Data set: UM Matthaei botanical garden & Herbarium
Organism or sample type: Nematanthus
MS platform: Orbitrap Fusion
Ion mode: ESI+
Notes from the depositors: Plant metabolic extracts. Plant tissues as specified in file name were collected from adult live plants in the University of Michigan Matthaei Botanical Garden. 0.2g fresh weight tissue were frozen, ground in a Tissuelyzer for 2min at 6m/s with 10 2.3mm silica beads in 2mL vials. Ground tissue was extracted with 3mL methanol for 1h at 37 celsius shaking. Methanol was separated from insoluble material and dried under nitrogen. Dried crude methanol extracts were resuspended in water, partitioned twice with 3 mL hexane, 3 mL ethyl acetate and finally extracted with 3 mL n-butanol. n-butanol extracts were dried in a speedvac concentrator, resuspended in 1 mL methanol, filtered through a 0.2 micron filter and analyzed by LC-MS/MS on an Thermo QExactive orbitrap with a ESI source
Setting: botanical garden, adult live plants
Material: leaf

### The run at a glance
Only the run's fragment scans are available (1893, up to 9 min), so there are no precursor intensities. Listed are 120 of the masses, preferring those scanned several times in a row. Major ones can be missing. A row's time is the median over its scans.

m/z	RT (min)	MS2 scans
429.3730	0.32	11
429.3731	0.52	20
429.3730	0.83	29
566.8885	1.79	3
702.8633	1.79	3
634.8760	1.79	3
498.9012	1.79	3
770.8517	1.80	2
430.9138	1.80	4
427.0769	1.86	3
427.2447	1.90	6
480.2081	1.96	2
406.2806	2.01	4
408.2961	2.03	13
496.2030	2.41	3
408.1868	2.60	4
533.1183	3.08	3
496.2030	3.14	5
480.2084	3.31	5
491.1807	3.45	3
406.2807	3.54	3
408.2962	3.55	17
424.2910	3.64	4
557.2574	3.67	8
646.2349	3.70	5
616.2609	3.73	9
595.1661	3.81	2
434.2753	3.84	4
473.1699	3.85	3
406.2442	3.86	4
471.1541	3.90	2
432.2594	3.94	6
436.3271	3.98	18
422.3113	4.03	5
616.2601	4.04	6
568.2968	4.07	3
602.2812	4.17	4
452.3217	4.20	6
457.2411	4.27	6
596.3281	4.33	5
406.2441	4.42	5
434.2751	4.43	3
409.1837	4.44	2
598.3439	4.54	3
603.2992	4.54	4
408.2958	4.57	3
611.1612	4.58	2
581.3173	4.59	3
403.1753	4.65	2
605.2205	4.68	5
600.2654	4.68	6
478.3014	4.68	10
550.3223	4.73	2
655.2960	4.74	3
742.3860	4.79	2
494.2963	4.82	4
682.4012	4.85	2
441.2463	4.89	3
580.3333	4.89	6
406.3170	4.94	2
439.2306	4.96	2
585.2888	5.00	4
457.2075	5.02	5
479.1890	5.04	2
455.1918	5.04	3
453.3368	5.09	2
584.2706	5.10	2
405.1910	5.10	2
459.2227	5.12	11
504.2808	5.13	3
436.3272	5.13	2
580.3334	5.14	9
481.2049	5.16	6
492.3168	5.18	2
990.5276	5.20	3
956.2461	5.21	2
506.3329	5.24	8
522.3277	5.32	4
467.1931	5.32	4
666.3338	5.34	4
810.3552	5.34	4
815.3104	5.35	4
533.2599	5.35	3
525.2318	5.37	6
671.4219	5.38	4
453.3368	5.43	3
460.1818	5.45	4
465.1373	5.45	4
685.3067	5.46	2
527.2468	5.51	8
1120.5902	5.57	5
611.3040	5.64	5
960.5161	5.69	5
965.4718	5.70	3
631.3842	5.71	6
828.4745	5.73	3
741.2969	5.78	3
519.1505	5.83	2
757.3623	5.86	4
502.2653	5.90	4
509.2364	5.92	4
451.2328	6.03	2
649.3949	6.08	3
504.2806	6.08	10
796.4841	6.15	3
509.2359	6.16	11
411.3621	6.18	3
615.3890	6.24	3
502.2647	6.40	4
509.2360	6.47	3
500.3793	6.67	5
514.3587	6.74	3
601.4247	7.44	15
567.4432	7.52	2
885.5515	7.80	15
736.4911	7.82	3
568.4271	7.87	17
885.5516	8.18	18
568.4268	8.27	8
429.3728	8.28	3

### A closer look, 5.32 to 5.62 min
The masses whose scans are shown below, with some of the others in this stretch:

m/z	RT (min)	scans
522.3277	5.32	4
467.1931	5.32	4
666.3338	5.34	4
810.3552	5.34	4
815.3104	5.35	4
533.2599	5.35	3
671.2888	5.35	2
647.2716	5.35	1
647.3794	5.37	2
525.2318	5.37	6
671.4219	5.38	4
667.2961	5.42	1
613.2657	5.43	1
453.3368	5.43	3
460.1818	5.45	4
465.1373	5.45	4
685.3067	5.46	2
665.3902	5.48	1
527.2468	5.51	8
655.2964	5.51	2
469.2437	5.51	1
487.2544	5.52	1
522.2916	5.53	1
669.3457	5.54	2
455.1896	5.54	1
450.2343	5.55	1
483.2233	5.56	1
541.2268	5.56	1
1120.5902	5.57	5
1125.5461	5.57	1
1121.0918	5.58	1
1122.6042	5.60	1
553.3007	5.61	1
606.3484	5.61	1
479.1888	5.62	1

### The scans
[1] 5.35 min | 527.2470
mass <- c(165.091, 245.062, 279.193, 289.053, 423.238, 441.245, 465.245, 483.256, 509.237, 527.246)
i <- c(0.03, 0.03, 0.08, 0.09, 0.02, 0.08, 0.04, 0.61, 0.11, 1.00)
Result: C24H40NaO11+; most likely C24H40O11 as [M+Na]+. No structure assigned. (p = 0.75).
Peaks:
  527.246 C24H40NaO11+ (precursor)
  509.237 C24H38NaO10+ (H2O lost)
  483.256 C23H40NaO9+ (CO2 lost)
  465.245 C23H38NaO8+ (CH2O3 lost)
  441.245 C21H38NaO8+ (C3H2O3 lost)
  289.053 C9H14NaO9+
  279.193 C15H28NaO3+
  245.062 C8H14NaO7+
  165.091 C10H13O2+

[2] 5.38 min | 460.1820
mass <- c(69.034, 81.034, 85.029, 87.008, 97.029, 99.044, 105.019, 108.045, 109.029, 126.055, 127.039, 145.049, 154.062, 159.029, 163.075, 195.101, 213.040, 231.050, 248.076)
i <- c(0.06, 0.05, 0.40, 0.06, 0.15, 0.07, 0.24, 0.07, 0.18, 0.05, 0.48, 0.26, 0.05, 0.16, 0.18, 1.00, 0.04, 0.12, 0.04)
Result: C20H30NO11+; most likely C20H26O11 as [M+NH4]+. No structure assigned. (p = 0.99).
Peaks:
  248.076 C9H14NO7+
  231.050 C9H11O7+
  195.101 C11H15O3+
  163.075 C10H11O2+
  159.029 C6H7O5+
  145.049 C6H9O4+
  127.039 C6H7O3+
  109.029 C6H5O2+
  105.019 C3H5O4+
  99.044 C5H7O2+
  97.029 C5H5O2+
  87.008 C3H3O3+
  85.029 C4H5O2+
  81.034 C5H5O+
  69.034 C4H5O+
Possible structures for C20H26O11 [M+NH4]+ (probability):
  11% C=CCc1cc(OC)c(OC2OC(COC(=O)CC(=O)O)C(O)C(O)C2O)c(OC)c1 (in silico)
  89% other

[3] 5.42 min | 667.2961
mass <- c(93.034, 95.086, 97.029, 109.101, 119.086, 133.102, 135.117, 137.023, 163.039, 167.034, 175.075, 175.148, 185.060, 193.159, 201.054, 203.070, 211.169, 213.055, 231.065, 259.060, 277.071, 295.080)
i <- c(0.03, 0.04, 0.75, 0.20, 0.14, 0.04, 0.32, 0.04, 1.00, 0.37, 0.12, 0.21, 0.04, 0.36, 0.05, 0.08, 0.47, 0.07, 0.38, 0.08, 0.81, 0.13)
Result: Ion formula C33H47O14+; adduct and structure open. (p = 0.99).
Peaks:
  295.080 C14H15O7+
  277.071 C14H13O6+
  259.060 C14H11O5+
  231.065 C13H11O4+
  213.055 C13H9O3+
  211.169 C13H23O2+
  203.070 C12H11O3+
  201.054 C12H9O3+
  193.159 C13H21O+
  175.148 C13H19+
  175.075 C11H11O2+
  167.034 C8H7O4+
  163.039 C9H7O3+
  135.117 C10H15+
  119.086 C9H11+
  109.101 C8H13+
  97.029 C5H5O2+
  95.086 C7H11+

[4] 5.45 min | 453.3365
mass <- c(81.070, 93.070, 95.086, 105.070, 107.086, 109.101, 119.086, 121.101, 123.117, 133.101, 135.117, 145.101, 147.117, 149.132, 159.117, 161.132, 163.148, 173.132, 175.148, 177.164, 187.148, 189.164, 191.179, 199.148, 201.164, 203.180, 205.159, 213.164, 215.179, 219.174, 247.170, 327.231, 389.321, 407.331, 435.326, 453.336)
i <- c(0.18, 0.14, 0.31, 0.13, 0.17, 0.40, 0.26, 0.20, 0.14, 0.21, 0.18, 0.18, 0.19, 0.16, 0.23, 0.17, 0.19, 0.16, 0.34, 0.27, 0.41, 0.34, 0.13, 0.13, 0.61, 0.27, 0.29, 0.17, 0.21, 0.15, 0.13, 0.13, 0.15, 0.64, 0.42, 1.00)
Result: Ion formula C30H45O3+; adduct and structure open. (p = 1.00). Likely class: Prenol lipids.
Peaks:
  453.336 C30H45O3+ (precursor)
  435.326 C30H43O2+ (H2O lost)
  407.331 C29H43O+ (CH2O2 lost)
  389.321 C29H41+ (CH2O2 + H2O lost)
  327.231 C22H31O2+
  219.174 C15H23O+
  215.179 C16H23+
  213.164 C16H21+
  205.159 C14H21O+
  203.180 C15H23+
  201.164 C15H21+
  199.148 C15H19+
  191.179 C14H23+
  189.164 C14H21+
  187.148 C14H19+
  177.164 C13H21+
  175.148 C13H19+
  173.132 C13H17+
  163.148 C12H19+
  161.132 C12H17+
  159.117 C12H15+
  149.132 C11H17+
  147.117 C11H15+
  145.101 C11H13+
  135.117 C10H15+
  133.101 C10H13+
  123.117 C9H15+
  121.101 C9H13+
  119.086 C9H11+
  109.101 C8H13+
  107.086 C8H11+
  105.070 C8H9+
  95.086 C7H11+
  93.070 C7H9+
  81.070 C6H9+

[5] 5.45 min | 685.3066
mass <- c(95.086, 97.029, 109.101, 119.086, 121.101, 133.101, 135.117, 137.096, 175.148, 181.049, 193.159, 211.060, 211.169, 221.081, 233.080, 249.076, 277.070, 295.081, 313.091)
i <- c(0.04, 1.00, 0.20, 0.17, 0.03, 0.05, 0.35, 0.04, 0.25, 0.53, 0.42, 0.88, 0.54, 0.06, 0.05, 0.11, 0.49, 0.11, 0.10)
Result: Ion formula C33H49O15+; adduct and structure open. (p = 0.98).
Peaks:
  313.091 C14H17O8+
  295.081 C14H15O7+
  277.070 C14H13O6+
  249.076 C13H13O5+
  233.080 C13H13O4+
  221.081 C12H13O4+
  211.169 C13H23O2+
  211.060 C10H11O5+
  193.159 C13H21O+
  181.049 C9H9O4+
  175.148 C13H19+
  135.117 C10H15+
  133.101 C10H13+
  119.086 C9H11+
  109.101 C8H13+
  97.029 C5H5O2+

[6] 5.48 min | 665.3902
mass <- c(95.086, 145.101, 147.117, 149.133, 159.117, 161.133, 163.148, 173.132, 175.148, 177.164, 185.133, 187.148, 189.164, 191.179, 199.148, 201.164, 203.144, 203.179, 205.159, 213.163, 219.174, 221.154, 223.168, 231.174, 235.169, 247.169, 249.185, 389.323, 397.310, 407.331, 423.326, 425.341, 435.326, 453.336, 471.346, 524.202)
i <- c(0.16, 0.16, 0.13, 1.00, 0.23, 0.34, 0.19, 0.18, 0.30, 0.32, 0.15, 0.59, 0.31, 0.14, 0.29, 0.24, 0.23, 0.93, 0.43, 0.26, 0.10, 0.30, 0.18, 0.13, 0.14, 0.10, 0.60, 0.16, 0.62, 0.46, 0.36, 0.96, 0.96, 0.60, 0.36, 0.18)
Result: C36H57O11+; most likely C36H56O11 as [M+H]+. No structure assigned. (p = 0.93).
Peaks:
  471.346 C30H47O4+
  453.336 C30H45O3+
  435.326 C30H43O2+
  425.341 C29H45O2+
  423.326 C29H43O2+
  407.331 C29H43O+
  397.310 C27H41O2+
  249.185 C16H25O2+
  247.169 C16H23O2+
  235.169 C15H23O2+
  231.174 C16H23O+
  223.168 C14H23O2+
  221.154 C14H21O2+
  219.174 C15H23O+
  213.163 C16H21+
  205.159 C14H21O+
  203.179 C15H23+
  203.144 C14H19O+
  201.164 C15H21+
  199.148 C15H19+
  191.179 C14H23+
  189.164 C14H21+
  187.148 C14H19+
  185.133 C14H17+
  177.164 C13H21+
  175.148 C13H19+
  173.132 C13H17+
  163.148 C12H19+
  161.133 C12H17+
  159.117 C12H15+
  149.133 C11H17+
  147.117 C11H15+
  145.101 C11H13+
  95.086 C7H11+

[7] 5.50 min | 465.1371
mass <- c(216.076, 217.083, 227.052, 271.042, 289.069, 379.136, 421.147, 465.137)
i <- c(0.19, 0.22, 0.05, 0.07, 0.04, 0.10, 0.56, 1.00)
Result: Comes out with scan 2, and together they fit one molecule, C20H26O11, as [M+NH4]+ there and [M+Na]+ here. So this ion is probably C20H26NaO11+.
Peaks:
  465.137 C20H26NaO11+ (precursor)
  421.147 C19H26NaO9+ (CO2 lost)
  379.136 C17H24NaO8+ (C3H2O3 lost)
  289.069 C13H14NaO6+
  271.042 C9H12NaO8+
  227.052 C8H12NaO6+
  217.083 C11H14NaO3+
  216.076 C11H13NaO3+•
Possible structures for C20H26O11 [M+Na]+ (probability):
  18% CC=Cc1cc(OC)c(OC2OC(COC(=O)CC(=O)O)C(O)C(O)C2O)c(OC)c1 (in silico)
  82% other

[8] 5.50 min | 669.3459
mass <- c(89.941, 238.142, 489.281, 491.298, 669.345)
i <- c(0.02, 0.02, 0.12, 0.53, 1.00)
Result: Ion formula probably C32H54NaO13+. (p = 0.56).
Peaks:
  669.345 C32H54NaO13+ (precursor)
  491.298 C26H44NaO7+
  489.281 C26H42NaO7+

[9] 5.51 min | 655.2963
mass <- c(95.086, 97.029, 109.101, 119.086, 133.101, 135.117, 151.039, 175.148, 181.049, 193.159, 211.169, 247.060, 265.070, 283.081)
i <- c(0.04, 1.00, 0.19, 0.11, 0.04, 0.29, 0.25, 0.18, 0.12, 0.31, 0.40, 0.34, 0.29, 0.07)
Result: Ion formula C32H47O14+; adduct and structure open. (p = 0.94).
Peaks:
  283.081 C13H15O7+
  265.070 C13H13O6+
  247.060 C13H11O5+
  211.169 C13H23O2+
  193.159 C13H21O+
  181.049 C9H9O4+
  175.148 C13H19+
  151.039 C8H7O3+
  135.117 C10H15+
  119.086 C9H11+
  109.101 C8H13+
  97.029 C5H5O2+

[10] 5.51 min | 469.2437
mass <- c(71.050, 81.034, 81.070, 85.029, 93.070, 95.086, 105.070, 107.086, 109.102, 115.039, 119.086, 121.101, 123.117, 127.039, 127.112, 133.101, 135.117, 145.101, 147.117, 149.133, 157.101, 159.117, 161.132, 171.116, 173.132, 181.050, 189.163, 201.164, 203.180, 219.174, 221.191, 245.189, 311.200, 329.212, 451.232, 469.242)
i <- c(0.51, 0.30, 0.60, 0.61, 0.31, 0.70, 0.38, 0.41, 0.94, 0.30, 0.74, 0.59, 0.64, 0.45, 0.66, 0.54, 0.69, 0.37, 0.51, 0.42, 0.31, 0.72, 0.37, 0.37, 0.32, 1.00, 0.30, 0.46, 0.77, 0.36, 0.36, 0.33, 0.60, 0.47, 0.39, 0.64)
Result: Ion formula C24H37O9+; adduct and structure open. (p = 0.98).
Peaks:
  469.242 C24H37O9+ (precursor)
  451.232 C24H35O8+ (H2O lost)
  329.212 C21H29O3+
  311.200 C21H27O2+
  245.189 C17H25O+
  221.191 C15H25O+
  219.174 C15H23O+
  203.180 C15H23+
  201.164 C15H21+
  189.163 C14H21+
  181.050 C9H9O4+
  173.132 C13H17+
  171.116 C13H15+
  161.132 C12H17+
  159.117 C12H15+
  157.101 C12H13+
  149.133 C11H17+
  147.117 C11H15+
  145.101 C11H13+
  135.117 C10H15+
  133.101 C10H13+
  127.112 C8H15O+
  127.039 C6H7O3+
  123.117 C9H15+
  121.101 C9H13+
  119.086 C9H11+
  115.039 C5H7O3+
  109.102 C8H13+
  107.086 C8H11+
  105.070 C8H9+
  95.086 C7H11+
  93.070 C7H9+
  85.029 C4H5O2+
  81.070 C6H9+
  81.034 C5H5O+
  71.050 C4H7O+

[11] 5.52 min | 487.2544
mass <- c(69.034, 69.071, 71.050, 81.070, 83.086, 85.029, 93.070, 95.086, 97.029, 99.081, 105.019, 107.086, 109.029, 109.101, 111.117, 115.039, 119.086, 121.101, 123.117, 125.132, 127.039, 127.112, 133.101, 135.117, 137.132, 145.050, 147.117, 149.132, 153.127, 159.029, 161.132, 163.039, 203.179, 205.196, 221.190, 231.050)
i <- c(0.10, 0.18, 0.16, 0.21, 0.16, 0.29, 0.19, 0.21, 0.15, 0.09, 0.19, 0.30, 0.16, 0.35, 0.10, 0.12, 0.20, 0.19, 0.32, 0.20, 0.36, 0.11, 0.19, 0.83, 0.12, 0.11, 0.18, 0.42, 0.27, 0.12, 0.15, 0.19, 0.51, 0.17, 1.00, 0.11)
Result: Ion formula C24H39O10+; adduct and structure open. (p = 0.94).
Peaks:
  231.050 C9H11O7+
  221.190 C15H25O+
  205.196 C15H25+
  203.179 C15H23+
  163.039 C9H7O3+
  161.132 C12H17+
  159.029 C6H7O5+
  153.127 C10H17O+
  149.132 C11H17+
  147.117 C11H15+
  145.050 C6H9O4+
  137.132 C10H17+
  135.117 C10H15+
  133.101 C10H13+
  127.112 C8H15O+
  127.039 C6H7O3+
  125.132 C9H17+
  123.117 C9H15+
  121.101 C9H13+
  119.086 C9H11+
  115.039 C5H7O3+
  111.117 C8H15+
  109.101 C8H13+
  109.029 C6H5O2+
  107.086 C8H11+
  105.019 C3H5O4+
  99.081 C6H11O+
  97.029 C5H5O2+
  95.086 C7H11+
  93.070 C7H9+
  85.029 C4H5O2+
  83.086 C6H11+
  81.070 C6H9+
  71.050 C4H7O+
  69.071 C5H9+
  69.034 C4H5O+

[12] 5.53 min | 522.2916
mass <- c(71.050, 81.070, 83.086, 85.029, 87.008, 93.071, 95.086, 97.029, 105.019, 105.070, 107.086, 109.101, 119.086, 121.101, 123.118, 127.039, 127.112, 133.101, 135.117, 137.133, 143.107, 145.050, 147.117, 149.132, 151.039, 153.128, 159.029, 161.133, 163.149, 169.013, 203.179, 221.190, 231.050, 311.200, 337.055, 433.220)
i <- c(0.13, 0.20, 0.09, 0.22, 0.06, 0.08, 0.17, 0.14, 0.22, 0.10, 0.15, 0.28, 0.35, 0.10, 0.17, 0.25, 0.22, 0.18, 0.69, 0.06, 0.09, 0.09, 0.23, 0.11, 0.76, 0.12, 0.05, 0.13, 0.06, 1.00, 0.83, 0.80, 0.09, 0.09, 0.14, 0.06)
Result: Elutes with scan 1, and the two masses fit one molecule, C24H40O11, as [M+Na]+ there and [M+NH4]+ here. The ion is then C24H44NO11+.
Peaks:
  433.220 C24H33O7+
  311.200 C21H27O2+
  231.050 C9H11O7+
  221.190 C15H25O+
  203.179 C15H23+
  169.013 C7H5O5+
  163.149 C12H19+
  161.133 C12H17+
  159.029 C6H7O5+
  153.128 C10H17O+
  151.039 C8H7O3+
  149.132 C11H17+
  147.117 C11H15+
  145.050 C6H9O4+
  143.107 C8H15O2+
  137.133 C10H17+
  135.117 C10H15+
  133.101 C10H13+
  127.112 C8H15O+
  127.039 C6H7O3+
  123.118 C9H15+
  121.101 C9H13+
  119.086 C9H11+
  109.101 C8H13+
  107.086 C8H11+
  105.070 C8H9+
  105.019 C3H5O4+
  97.029 C5H5O2+
  95.086 C7H11+
  93.071 C7H9+
  87.008 C3H3O3+
  85.029 C4H5O2+
  83.086 C6H11+
  81.070 C6H9+
  71.050 C4H7O+

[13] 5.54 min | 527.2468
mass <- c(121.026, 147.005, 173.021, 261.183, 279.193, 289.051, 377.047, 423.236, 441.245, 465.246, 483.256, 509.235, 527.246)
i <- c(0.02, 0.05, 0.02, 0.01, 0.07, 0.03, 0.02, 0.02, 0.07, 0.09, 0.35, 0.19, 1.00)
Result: C24H40NaO11+; most likely C24H40O11 as [M+Na]+. No structure assigned. (p = 0.72).
Peaks:
  527.246 C24H40NaO11+ (precursor)
  509.235 C24H38NaO10+ (H2O lost)
  483.256 C23H40NaO9+ (CO2 lost)
  465.246 C23H38NaO8+ (CH2O3 lost)
  441.245 C21H38NaO8+ (C3H2O3 lost)
  279.193 C15H28NaO3+
  173.021 C8H6NaO3+
  147.005 C6H4NaO3+
  121.026 C5H6NaO2+

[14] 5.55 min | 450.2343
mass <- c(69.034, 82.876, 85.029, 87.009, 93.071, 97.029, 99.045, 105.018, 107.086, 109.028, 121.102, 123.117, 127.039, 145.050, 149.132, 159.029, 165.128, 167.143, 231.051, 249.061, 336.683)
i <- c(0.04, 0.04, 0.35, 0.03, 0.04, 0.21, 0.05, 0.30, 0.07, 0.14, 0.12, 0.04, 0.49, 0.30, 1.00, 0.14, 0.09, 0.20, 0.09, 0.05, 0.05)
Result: C20H36NO10+; most likely C20H32O10 as [M+NH4]+. No structure assigned. (p = 0.97).
Peaks:
  249.061 C9H13O8+
  231.051 C9H11O7+
  167.143 C11H19O+
  165.128 C11H17O+
  159.029 C6H7O5+
  149.132 C11H17+
  145.050 C6H9O4+
  127.039 C6H7O3+
  123.117 C9H15+
  121.102 C9H13+
  109.028 C6H5O2+
  107.086 C8H11+
  105.018 C3H5O4+
  99.045 C5H7O2+
  97.029 C5H5O2+
  93.071 C7H9+
  85.029 C4H5O2+

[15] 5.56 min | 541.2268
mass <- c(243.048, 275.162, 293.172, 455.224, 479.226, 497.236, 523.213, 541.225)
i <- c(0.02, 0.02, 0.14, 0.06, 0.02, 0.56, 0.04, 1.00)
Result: C24H38NaO12+; most likely C24H38O12 as [M+Na]+. No structure assigned. (p = 0.93).
Peaks:
  541.225 C24H38NaO12+ (precursor)
  523.213 C24H36NaO11+ (H2O lost)
  497.236 C23H38NaO10+ (CO2 lost)
  455.224 C21H36NaO9+ (C3H2O3 lost)
  293.172 C15H26NaO4+

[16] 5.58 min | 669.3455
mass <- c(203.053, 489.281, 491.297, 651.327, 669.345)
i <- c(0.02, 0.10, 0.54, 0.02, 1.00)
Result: C32H54NaO13+; most likely C32H54O13 as [M+Na]+. No structure assigned. (p = 0.99).
Peaks:
  669.345 C32H54NaO13+ (precursor)
  491.297 C26H44NaO7+
  489.281 C26H42NaO7+
Possible structures for C32H54O13 [M+Na]+ (probability):
  10% Lyciumoside VIII, C=CC(C)(CCC=C(C)CCC=C(C)C(O)CC=C(C)COC1OC(CO)C(O)C(O)C1O)OC1OC(CO)C(O)C(O)C1O
  90% other

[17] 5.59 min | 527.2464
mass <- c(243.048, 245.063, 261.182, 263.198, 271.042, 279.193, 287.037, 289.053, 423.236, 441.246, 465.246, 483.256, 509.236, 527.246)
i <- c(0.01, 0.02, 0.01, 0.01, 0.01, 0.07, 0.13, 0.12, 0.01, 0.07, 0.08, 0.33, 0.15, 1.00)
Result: C24H40NaO11+; most likely C24H40O11 as [M+Na]+. No structure assigned. (p = 0.72).
Peaks:
  527.246 C24H40NaO11+ (precursor)
  509.236 C24H38NaO10+ (H2O lost)
  483.256 C23H40NaO9+ (CO2 lost)
  465.246 C23H38NaO8+ (CH2O3 lost)
  441.246 C21H38NaO8+ (C3H2O3 lost)
  423.236 C21H36NaO7+
  289.053 C9H14NaO9+
  287.037 C9H12NaO9+
  279.193 C15H28NaO3+
  263.198 C15H28NaO2+
  261.182 C15H26NaO2+
  245.063 C8H14NaO7+
  243.048 C8H12NaO7+

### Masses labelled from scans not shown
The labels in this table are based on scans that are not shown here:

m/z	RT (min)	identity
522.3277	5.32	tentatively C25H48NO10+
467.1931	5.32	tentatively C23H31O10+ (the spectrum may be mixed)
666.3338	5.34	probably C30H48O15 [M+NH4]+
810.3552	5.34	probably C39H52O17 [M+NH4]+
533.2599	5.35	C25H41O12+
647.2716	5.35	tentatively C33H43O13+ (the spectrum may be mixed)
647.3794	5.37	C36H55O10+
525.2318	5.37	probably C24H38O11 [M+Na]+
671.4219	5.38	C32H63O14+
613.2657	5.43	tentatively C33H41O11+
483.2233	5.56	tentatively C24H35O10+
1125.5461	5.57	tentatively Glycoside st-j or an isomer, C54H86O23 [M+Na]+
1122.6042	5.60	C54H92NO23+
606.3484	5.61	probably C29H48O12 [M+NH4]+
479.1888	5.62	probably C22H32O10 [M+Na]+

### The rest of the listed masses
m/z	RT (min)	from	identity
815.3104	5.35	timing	probably [M+Na]+ of the molecule that gives 810.3552 (C39H52O17)
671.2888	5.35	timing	probably [M+Na]+ of the molecule that gives 666.3338 (C30H48O15)
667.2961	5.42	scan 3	C33H47O14+
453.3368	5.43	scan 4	C30H45O3+
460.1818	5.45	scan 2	probably C20H26O11 [M+NH4]+
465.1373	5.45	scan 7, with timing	probably [M+Na]+ of the molecule that gives 460.1818 (C20H26O11)
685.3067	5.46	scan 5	C33H49O15+
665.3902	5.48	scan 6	probably C36H56O11 [M+H]+
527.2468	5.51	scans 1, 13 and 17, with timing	probably [M+Na]+ of the molecule that gives 522.2916 (C24H40O11)
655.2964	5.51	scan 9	C32H47O14+
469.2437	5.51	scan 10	C24H37O9+
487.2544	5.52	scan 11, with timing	probably [M+H-H2O]+ of the molecule that gives 522.2916 (C24H40O11)
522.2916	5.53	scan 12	probably C24H40O11 [M+NH4]+
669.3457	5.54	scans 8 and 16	probably C32H54O13 [M+Na]+
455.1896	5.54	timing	probably [M+Na]+ of the molecule that gives 450.2343 (C20H32O10)
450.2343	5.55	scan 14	probably C20H32O10 [M+NH4]+
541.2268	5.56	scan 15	probably C24H38O12 [M+Na]+
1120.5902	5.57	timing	probably [M+NH4]+ of the molecule that gives 1125.5461 (tentatively Glycoside st-j or an isomer)
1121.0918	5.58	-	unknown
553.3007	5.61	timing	probably [M+H-2H2O]+ of the molecule that gives 606.3484 (C29H48O12)

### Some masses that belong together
- At 5.34 min, 2 masses probably come from one molecule, C30H48O15: 666.3338 [M+NH4]+ and 671.2888 [M+Na]+.
- At 5.34 min, 2 masses probably come from one molecule, C39H52O17: 810.3552 [M+NH4]+ and 815.3104 [M+Na]+.
- At 5.45 min, 2 masses probably come from one molecule, C20H26O11: 460.1818 [M+NH4]+ and 465.1373 [M+Na]+.
- At 5.53 min, 3 masses probably come from one molecule, C24H40O11: 522.2916 [M+NH4]+, 527.2468 [M+Na]+ and 487.2544 [M+H-H2O]+.
- At 5.55 min, 2 masses probably come from one molecule, C20H32O10: 450.2343 [M+NH4]+ and 455.1896 [M+Na]+.
- At 5.57 min, 2 masses probably come from one molecule, tentatively Glycoside st-j or an isomer (C54H86O23): 1125.5461 [M+Na]+ and 1120.5902 [M+NH4]+.
- At 5.61 min, 2 masses probably come from one molecule, C29H48O12: 606.3484 [M+NH4]+ and 553.3007 [M+H-2H2O]+.